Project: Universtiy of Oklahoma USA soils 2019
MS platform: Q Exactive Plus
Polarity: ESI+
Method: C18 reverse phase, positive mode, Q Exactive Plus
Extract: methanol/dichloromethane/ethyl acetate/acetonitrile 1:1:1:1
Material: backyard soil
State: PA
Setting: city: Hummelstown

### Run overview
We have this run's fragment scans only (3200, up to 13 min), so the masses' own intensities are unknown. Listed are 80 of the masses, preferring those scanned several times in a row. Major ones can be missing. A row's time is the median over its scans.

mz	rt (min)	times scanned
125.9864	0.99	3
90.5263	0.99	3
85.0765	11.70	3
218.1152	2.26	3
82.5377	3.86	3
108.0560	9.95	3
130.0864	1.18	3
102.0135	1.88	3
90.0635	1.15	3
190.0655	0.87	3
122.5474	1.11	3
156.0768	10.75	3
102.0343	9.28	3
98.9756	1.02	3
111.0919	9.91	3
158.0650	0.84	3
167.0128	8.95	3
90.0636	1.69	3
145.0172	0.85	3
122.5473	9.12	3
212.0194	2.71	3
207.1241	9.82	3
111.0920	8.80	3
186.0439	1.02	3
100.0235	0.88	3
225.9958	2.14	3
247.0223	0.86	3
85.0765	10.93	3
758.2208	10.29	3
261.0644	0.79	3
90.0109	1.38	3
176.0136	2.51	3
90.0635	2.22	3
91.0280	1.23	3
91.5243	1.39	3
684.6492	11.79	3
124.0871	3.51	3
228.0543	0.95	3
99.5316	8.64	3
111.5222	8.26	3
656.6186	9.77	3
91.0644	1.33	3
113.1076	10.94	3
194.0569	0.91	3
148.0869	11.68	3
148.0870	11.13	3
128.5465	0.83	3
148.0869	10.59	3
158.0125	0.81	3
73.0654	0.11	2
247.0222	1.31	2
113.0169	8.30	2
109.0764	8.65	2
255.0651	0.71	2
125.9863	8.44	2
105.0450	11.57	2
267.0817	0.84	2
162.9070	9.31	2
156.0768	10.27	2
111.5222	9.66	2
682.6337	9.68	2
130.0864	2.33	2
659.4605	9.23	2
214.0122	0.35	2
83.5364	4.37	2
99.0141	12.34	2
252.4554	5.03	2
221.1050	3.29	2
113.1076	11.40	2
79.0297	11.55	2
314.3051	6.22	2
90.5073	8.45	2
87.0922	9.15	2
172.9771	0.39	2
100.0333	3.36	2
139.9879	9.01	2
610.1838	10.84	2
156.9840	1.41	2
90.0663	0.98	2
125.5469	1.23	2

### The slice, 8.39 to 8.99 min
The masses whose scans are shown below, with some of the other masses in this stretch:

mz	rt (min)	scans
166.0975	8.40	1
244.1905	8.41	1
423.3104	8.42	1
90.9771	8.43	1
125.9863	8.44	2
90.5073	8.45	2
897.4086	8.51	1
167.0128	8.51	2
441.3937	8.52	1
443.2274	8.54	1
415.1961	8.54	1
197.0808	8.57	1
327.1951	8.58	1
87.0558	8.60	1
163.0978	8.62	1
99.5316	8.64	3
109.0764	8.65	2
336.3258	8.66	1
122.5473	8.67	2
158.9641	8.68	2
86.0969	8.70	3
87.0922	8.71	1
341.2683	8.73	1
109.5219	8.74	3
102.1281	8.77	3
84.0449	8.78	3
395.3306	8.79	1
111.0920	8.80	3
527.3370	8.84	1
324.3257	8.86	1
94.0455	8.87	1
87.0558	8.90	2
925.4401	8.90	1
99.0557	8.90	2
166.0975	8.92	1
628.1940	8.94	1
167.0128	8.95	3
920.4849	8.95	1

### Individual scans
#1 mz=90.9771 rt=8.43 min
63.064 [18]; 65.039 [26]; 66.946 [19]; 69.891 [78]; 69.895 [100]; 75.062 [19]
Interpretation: Reads as salt cluster ion. Confidence 0.65.

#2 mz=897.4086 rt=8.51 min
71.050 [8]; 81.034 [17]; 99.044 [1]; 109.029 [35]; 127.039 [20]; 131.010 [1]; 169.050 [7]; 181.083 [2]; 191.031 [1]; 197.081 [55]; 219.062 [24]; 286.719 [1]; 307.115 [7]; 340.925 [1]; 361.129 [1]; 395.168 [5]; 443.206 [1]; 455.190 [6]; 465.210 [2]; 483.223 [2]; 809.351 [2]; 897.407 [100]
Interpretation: Best ion formula, uncertain: C42H66NaO19+. Confidence 0.51.
Annotated peaks:
- 897.407 C42H66NaO19+ (precursor)
- 395.168 C18H28NaO8+
- 307.115 C14H20NaO6+
- 219.062 C10H12NaO4+
- 197.081 C10H13O4+
- 169.050 C8H9O4+
- 127.039 C6H7O3+
- 109.029 C6H5O2+
- 81.034 C5H5O+
- 71.050 C4H7O+

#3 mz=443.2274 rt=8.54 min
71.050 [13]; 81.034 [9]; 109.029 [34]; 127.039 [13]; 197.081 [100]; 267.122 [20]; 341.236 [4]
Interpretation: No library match. Candidate ion formulas, none certain: C22H35O9+, score 0.79. Top candidate: [M+H]+ of C22H34O9. Assuming C22H35O9+: fragments: 267.122 C14H19O5+, 197.081 C10H13O4+, 127.039 C6H7O3+, 109.029 C6H5O2+, 81.034 C5H5O+, 71.050 C4H7O+.

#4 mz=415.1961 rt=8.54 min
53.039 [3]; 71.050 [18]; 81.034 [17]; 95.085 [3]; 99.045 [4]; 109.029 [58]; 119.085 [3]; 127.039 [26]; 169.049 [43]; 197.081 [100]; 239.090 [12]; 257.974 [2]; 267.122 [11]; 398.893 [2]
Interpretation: Best ion formula, uncertain: C20H31O9+. Confidence 0.76.
Annotated peaks:
- 267.122 C14H19O5+
- 197.081 C10H13O4+
- 169.049 C8H9O4+
- 127.039 C6H7O3+
- 109.029 C6H5O2+
- 81.034 C5H5O+
- 71.050 C4H7O+

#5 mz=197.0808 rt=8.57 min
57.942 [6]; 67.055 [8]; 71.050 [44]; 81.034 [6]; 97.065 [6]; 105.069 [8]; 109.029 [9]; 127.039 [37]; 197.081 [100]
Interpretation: The ion is C10H13O4+. Confidence 1.00.
Annotated peaks:
- 197.081 C10H13O4+ (precursor)
- 127.039 C6H7O3+
- 109.029 C6H5O2+
- 105.069 C8H9+
- 97.065 C6H9O+
- 81.034 C5H5O+
- 71.050 C4H7O+
- 67.055 C5H7+

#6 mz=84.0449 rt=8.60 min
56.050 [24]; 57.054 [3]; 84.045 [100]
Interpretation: Best ion formula, uncertain: C4H6NO+. Confidence 0.71.
Annotated peaks:
- 84.045 C4H6NO+ (precursor)
- 56.050 C3H6N+

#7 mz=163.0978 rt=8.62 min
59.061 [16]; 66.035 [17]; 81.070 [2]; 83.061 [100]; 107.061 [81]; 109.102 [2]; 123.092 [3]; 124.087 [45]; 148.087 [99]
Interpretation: The ion is C8H11N4+. Confidence 0.96.
Annotated peaks:
- 124.087 C6H10N3+
- 107.061 C6H7N2+
- 83.061 C4H7N2+
- 66.035 C4H4N+
- 59.061 C2H7N2+

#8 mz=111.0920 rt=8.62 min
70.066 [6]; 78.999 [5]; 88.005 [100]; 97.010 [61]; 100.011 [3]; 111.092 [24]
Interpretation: The ion is C6H11N2+. A better scan would help confirm this. Much of the strong signal is not assigned to this ion.

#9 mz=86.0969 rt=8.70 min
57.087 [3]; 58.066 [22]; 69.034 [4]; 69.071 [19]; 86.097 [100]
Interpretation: Ion C5H12N+, likely [M+H]+ of C5H11N; structure open. Confidence 0.89.
Annotated peaks:
- 86.097 C5H12N+ (precursor)
- 69.071 C5H9+
- 58.066 C3H8N+
Chance of each structure for C5H11N [M+H]+:
- 0.40 Piperidine, C1CCNCC1
- 0.10 3-methylbutan-1-imine, CC(C)CC=N
- 0.04 2-methylbutan-1-imine, CCC(C)C=N
- 0.46 something else

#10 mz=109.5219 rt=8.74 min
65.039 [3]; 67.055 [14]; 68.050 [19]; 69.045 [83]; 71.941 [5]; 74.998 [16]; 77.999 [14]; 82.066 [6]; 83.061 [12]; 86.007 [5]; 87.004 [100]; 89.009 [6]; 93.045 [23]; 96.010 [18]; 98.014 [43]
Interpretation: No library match. Formula: undetermined.

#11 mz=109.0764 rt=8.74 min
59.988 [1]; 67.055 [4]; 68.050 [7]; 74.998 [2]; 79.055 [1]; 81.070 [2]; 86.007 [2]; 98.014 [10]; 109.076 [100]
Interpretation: The ion is C6H9N2+.

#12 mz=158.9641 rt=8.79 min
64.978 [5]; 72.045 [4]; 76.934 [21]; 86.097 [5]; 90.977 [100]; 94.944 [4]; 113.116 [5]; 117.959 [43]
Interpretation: Reads as salt cluster ion. Confidence 0.80.

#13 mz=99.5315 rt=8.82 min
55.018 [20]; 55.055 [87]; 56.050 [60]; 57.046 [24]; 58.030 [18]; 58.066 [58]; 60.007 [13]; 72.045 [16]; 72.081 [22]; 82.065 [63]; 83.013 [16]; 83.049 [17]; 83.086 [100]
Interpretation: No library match. Formula: undetermined.

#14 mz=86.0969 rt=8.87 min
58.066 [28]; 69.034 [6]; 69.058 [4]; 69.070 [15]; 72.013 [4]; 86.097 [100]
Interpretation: Best ion formula, uncertain: C5H12N+. Confidence 0.52.
Annotated peaks:
- 86.097 C5H12N+ (precursor)
- 69.070 C5H9+
- 58.066 C3H8N+
Chance of each structure for C5H11N [M+H]+:
- 0.14 2-ethyl-3-methylaziridine, CCC1NC1C
- 0.86 something else

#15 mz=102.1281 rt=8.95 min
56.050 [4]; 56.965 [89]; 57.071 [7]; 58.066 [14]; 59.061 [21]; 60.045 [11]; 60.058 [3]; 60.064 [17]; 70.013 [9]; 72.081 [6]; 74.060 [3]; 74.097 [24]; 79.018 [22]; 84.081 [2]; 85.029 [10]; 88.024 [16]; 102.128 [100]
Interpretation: Best ion formula, uncertain: C6H16N+. Much of the strong signal is not assigned to this ion.

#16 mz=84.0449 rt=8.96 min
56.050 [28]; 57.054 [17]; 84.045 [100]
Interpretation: Ion C4H6NO+, likely [M+H]+ of C4H5NO; structure open. A better scan would help confirm this. Confidence 0.71.
Annotated peaks:
- 84.045 C4H6NO+ (precursor)
- 56.050 C3H6N+

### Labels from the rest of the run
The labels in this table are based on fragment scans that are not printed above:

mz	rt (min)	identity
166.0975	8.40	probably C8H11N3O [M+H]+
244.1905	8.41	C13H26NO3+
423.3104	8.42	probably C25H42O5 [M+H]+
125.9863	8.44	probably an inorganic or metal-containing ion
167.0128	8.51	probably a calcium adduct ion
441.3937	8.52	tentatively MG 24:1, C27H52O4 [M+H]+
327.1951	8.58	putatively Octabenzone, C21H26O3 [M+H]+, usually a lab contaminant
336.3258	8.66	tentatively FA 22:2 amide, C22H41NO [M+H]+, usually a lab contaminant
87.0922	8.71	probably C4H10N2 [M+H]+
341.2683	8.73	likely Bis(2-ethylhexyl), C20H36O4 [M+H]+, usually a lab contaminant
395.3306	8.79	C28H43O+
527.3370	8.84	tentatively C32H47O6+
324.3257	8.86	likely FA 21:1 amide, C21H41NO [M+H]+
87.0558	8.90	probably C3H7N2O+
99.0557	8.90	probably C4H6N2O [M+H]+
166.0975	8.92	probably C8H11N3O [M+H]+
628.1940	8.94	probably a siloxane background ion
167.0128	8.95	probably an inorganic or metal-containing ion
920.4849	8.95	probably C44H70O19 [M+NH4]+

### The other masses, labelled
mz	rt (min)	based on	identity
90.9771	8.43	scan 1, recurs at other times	probably a salt cluster ion (perhaps background, or a peak's tail)
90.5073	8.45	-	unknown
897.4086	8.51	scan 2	tentatively C42H66NaO19+
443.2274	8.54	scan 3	unknown
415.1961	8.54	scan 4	tentatively C20H31O9+
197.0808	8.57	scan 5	C10H13O4+
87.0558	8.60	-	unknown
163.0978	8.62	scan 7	C8H11N4+
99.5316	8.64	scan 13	unknown
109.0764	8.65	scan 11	probably C6H9N2+
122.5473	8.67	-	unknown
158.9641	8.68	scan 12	probably a salt cluster ion
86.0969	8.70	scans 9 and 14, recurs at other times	probably C5H11N [M+H]+ (perhaps background, or a peak's tail)
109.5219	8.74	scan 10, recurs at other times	unknown (perhaps background, or a peak's tail)
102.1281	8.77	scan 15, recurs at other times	tentatively C6H16N+ (the spectrum may be mixed) (perhaps background, or a peak's tail)
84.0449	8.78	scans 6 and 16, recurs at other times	probably C4H5NO [M+H]+ (perhaps background, or a peak's tail)
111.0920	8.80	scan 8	probably C6H11N2+ (the spectrum may be mixed)
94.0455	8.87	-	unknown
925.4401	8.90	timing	probably [M+Na]+ of the molecule that gives 920.4849 (C44H70O19)

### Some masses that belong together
- At 8.95 min, 2 masses probably come from one molecule, C44H70O19: 920.4849 [M+NH4]+ and 925.4401 [M+Na]+.